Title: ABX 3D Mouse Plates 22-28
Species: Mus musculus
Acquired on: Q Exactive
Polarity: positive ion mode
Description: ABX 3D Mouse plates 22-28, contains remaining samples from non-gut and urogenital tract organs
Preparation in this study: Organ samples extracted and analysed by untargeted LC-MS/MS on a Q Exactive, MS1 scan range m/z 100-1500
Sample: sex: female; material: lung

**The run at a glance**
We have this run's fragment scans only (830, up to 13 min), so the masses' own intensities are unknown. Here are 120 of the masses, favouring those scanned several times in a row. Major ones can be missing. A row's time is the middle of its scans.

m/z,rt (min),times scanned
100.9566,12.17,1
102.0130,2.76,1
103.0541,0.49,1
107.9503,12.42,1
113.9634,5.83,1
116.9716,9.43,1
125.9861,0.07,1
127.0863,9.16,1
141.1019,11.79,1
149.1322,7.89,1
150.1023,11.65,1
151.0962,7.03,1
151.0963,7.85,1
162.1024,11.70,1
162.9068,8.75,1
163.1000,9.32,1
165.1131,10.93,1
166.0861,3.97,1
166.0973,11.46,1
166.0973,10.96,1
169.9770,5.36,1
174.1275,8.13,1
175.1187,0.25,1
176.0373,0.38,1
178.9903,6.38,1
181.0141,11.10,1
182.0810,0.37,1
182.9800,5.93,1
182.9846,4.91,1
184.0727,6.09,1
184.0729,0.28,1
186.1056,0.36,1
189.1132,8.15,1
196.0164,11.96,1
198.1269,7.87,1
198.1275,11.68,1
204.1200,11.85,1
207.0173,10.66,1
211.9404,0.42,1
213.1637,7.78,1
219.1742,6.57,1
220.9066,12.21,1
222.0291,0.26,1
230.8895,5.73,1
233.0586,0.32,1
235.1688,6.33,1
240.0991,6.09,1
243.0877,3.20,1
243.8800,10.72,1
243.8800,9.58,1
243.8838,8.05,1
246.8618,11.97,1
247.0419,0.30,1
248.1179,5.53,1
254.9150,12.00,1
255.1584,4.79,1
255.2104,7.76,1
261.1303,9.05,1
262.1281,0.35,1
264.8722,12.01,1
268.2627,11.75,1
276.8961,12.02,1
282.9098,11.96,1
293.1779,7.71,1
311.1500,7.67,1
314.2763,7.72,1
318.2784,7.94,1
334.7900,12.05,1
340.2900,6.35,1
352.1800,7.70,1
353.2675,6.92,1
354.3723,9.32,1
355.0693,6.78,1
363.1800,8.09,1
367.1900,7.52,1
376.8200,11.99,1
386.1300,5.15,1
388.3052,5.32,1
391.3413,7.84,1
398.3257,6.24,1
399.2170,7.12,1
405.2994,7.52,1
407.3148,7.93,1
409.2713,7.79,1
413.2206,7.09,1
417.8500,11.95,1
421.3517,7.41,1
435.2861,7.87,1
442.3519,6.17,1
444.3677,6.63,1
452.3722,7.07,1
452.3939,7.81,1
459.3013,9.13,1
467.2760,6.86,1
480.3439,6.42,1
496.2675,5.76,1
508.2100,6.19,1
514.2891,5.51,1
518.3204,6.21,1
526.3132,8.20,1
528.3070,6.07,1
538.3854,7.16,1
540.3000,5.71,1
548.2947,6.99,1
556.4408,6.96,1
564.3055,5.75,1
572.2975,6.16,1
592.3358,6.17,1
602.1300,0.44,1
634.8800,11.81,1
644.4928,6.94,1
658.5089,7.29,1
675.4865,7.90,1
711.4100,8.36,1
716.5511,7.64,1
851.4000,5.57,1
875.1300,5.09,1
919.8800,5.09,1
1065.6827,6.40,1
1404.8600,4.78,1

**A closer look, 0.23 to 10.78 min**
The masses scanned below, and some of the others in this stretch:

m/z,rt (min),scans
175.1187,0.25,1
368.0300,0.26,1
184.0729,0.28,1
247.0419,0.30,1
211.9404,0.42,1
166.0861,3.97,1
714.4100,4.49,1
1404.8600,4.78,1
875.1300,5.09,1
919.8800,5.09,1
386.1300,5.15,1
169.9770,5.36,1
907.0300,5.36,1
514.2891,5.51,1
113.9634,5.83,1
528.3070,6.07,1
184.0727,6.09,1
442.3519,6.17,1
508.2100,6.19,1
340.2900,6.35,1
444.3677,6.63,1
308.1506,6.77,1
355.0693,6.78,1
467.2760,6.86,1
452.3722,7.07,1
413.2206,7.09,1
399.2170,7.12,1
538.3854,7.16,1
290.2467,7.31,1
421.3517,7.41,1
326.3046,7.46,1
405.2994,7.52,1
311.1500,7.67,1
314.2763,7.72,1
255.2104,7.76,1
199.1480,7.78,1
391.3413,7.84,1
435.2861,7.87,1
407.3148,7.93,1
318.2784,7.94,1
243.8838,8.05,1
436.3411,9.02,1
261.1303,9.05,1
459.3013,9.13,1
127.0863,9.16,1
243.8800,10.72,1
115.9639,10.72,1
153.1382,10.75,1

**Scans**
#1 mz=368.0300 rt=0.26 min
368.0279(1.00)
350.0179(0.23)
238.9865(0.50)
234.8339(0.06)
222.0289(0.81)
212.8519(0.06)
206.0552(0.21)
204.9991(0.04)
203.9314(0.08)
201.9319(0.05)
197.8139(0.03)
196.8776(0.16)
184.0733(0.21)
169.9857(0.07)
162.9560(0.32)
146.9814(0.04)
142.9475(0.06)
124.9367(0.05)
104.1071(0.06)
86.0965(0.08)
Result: Low-mass fragments fit 104.1071 C5H14NO+, 86.0965 C5H12N+.

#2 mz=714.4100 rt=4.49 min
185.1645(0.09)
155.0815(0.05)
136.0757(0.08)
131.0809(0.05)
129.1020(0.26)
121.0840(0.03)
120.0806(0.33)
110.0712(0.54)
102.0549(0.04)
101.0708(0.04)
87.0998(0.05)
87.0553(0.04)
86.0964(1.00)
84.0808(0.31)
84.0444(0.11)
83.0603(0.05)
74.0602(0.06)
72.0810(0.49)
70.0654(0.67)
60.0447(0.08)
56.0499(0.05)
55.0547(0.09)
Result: Low-mass fragments fit 136.0757 C8H10NO+, 131.0809 C5H11N2O2+, 129.1020 C6H13N2O+, 120.0806 C8H10N+, 110.0712 C5H8N3+, 86.0964 C5H12N+, 84.0808 C5H10N+, 84.0444 C4H6NO+, 83.0603 C4H7N2+, 74.0602 C3H8NO+, 72.0810 C4H10N+, 70.0654 C4H8N+, 60.0447 C2H6NO+, 55.0547 C4H7+. Often a marker: 120.0806 (phenylalanine immonium), 110.0712 (histidine immonium), 86.0964 (leucine or isoleucine immonium); isomers are possible. Formula candidates: C42H56N3O7+ 0.10.

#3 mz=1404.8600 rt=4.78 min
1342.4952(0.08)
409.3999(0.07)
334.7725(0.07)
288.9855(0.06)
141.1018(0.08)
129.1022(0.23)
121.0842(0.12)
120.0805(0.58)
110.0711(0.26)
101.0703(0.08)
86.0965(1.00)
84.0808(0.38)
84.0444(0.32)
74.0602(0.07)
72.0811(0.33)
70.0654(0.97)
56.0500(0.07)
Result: Low-mass fragments fit 141.1018 C7H13N2O+, 129.1022 C6H13N2O+, 120.0805 C8H10N+, 110.0711 C5H8N3+, 101.0703 C4H9N2O+, 86.0965 C5H12N+, 84.0808 C5H10N+, 84.0444 C4H6NO+, 74.0602 C3H8NO+, 72.0811 C4H10N+, 70.0654 C4H8N+, 56.0500 C3H6N+. Often a marker: 120.0805 (phenylalanine immonium), 110.0711 (histidine immonium), 86.0965 (leucine or isoleucine immonium); isomers are possible.

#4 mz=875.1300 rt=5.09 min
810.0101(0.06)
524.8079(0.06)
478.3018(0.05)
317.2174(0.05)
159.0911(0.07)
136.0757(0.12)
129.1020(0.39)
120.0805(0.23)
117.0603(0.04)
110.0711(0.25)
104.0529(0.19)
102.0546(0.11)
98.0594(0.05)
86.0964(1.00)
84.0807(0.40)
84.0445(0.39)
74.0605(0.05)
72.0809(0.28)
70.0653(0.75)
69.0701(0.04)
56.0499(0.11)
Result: Low-mass fragments fit 159.0911 C10H11N2+, 136.0757 C8H10NO+, 129.1020 C6H13N2O+, 120.0805 C8H10N+, 110.0711 C5H8N3+, 102.0546 C4H8NO2+, 86.0964 C5H12N+, 84.0807 C5H10N+, 84.0445 C4H6NO+, 74.0605 C3H8NO+, 72.0809 C4H10N+, 70.0653 C4H8N+, 56.0499 C3H6N+. Often a marker: 120.0805 (phenylalanine immonium), 110.0711 (histidine immonium), 86.0964 (leucine or isoleucine immonium); isomers are possible.

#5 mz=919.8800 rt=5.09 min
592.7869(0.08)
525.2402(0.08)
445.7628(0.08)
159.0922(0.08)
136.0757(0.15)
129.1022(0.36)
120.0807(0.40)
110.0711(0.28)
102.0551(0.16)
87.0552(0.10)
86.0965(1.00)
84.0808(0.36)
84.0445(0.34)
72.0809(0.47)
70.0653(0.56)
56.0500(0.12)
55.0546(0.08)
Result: Low-mass fragments fit 136.0757 C8H10NO+, 129.1022 C6H13N2O+, 120.0807 C8H10N+, 110.0711 C5H8N3+, 102.0551 C4H8NO2+, 87.0552 C3H7N2O+, 86.0965 C5H12N+, 84.0808 C5H10N+, 84.0445 C4H6NO+, 72.0809 C4H10N+, 70.0653 C4H8N+, 56.0500 C3H6N+, 55.0546 C4H7+. Often a marker: 120.0807 (phenylalanine immonium), 110.0711 (histidine immonium), 86.0965 (leucine or isoleucine immonium); isomers are possible.

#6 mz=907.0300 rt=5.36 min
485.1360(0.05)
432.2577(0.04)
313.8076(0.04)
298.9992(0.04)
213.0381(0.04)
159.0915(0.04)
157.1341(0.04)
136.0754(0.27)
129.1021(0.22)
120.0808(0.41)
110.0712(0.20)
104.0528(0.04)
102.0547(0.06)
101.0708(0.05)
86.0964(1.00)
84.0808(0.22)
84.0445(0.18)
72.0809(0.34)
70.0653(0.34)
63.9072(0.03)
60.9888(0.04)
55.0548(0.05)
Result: Low-mass fragments fit 136.0754 C8H10NO+, 129.1021 C6H13N2O+, 120.0808 C8H10N+, 110.0712 C5H8N3+, 102.0547 C4H8NO2+, 101.0708 C4H9N2O+, 86.0964 C5H12N+, 84.0808 C5H10N+, 84.0445 C4H6NO+, 72.0809 C4H10N+, 70.0653 C4H8N+. Often a marker: 136.0754 (tyrosine immonium), 120.0808 (phenylalanine immonium), 110.0712 (histidine immonium); isomers are possible.

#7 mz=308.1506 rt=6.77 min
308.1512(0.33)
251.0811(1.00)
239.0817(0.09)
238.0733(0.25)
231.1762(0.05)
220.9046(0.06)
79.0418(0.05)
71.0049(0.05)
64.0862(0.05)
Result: Formula candidates: C16H23ClN3O+ 0.08.

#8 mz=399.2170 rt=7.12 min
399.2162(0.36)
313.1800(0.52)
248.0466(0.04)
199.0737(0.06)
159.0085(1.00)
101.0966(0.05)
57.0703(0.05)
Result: Best ion formula, uncertain: C19H36NaO5S+.
Peak assignments: 57.0703 C4H9+; 101.0966 C6H13O+; 313.1800 C15H30NaO3S+ loss of C4H6O2; 399.2162 precursor

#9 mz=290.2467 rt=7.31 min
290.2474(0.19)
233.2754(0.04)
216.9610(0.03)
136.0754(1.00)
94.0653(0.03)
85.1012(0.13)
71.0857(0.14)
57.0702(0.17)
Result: Ion C19H32NO+, likely [M+H]+ of C19H31NO; structure open.
Peak assignments: 57.0702 C4H9+; 71.0857 C5H11+; 85.1012 C6H13+; 136.0754 C8H10NO+; 290.2474 precursor

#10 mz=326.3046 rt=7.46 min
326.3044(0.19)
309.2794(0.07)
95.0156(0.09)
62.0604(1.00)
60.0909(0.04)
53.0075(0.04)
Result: Lipid: NAE 18:1 (C20H39NO2, [M+H]+).
Peak assignments: 62.0604 C2H8NO+; 309.2794 C20H37O2+ loss of NH3; 326.3044 precursor

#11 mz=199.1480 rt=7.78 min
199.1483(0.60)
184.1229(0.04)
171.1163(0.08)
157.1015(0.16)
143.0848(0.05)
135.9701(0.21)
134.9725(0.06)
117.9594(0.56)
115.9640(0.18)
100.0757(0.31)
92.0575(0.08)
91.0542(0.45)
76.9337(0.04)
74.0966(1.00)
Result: Best ion formula, uncertain: C15H19+. Much of the strong signal is not assigned to this ion.

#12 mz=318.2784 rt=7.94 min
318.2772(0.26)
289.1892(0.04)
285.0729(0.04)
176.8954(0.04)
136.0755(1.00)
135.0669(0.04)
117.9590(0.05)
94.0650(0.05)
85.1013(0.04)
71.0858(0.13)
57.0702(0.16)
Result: The ion is C21H36NO+.
Peak assignments: 57.0702 C4H9+; 71.0858 C5H11+; 94.0650 C6H8N+; 136.0755 C8H10NO+; 318.2772 precursor

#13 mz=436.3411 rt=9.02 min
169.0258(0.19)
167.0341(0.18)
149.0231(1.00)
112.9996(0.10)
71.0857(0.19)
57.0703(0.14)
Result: Ion C26H46NO4+, likely [M+NH4]+ of C26H42O4; structure open. Likely class: Benzene and substituted derivatives.
Peak assignments: 57.0703 C4H9+; 71.0857 C5H11+; 149.0231 C8H5O3+; 167.0341 C8H7O4+
Possible structures for C26H42O4 [M+NH4]+ (probability): Dinonyl phthalate, CCCCCCCCCOC(=O)c1ccccc1C(=O)OCCCCCCCCC (0.11); Octyl decyl phthalate, CCCCCCCCCCOC(=O)c1ccccc1C(=O)OCCCCCCCC (0.05); 1-O-heptyl 2-O-undecyl benzene-1,2-dicarboxylate, CCCCCCCCCCCOC(=O)c1ccccc1C(=O)OCCCCCCC (0.04); bis(2-ethylheptyl) benzene-1,2-dicarboxylate, CCCCCC(CC)COC(=O)c1ccccc1C(=O)OCC(CC)CCCCC (0.03); something else (0.77)

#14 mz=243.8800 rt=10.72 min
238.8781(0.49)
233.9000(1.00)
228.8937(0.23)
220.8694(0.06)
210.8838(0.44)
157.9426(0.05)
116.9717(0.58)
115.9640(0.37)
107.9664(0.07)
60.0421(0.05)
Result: Likely inorganic or metal-containing ion.

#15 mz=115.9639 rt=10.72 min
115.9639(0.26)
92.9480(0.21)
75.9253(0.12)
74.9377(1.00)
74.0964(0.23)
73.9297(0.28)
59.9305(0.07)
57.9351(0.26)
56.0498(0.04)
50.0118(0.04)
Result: Likely inorganic or metal-containing ion.

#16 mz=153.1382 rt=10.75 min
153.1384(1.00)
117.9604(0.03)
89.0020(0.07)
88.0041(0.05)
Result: Best ion formula, uncertain: C9H17N2+. A better scan would help confirm this.

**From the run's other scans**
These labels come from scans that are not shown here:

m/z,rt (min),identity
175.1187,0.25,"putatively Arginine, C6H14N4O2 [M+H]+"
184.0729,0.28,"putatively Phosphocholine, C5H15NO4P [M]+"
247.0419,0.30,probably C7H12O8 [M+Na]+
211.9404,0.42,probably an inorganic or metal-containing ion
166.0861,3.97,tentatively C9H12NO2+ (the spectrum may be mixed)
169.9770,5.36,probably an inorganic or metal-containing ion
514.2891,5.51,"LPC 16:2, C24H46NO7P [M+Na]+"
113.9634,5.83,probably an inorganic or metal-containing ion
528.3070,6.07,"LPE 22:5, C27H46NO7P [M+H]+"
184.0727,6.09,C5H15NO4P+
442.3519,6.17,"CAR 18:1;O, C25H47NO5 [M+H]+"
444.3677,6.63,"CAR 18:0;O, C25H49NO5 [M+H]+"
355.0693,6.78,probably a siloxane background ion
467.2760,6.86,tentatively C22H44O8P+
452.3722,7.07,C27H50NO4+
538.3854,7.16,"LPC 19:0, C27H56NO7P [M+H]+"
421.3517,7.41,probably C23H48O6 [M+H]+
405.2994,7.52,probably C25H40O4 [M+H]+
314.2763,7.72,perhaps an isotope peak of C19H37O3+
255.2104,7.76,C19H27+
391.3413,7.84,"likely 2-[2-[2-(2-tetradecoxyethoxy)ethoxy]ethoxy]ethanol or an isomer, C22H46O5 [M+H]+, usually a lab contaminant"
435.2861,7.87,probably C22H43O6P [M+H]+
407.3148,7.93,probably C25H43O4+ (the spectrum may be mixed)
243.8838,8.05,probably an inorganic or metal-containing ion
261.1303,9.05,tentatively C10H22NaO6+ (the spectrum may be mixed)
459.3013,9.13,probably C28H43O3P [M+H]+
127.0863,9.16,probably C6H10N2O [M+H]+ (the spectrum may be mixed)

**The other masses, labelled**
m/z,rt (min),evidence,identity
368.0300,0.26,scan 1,unassigned
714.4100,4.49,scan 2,unassigned
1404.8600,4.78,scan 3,unassigned
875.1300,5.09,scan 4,unassigned
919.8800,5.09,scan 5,unassigned
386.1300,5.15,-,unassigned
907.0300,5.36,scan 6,unassigned
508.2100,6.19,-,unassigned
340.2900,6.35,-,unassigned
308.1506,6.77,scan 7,unassigned
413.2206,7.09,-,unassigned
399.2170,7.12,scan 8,tentatively C19H36NaO5S+
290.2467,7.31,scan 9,probably C19H31NO [M+H]+
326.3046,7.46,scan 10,"NAE 18:1, C20H39NO2 [M+H]+"
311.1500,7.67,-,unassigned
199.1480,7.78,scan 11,tentatively C15H19+ (the spectrum may be mixed)
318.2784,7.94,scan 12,C21H36NO+
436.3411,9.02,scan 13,probably C26H42O4 [M+NH4]+
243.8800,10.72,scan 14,probably an inorganic or metal-containing ion
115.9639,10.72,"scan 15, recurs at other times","probably an inorganic or metal-containing ion (perhaps background, or a peak's tail)"
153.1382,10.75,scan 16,tentatively C9H17N2+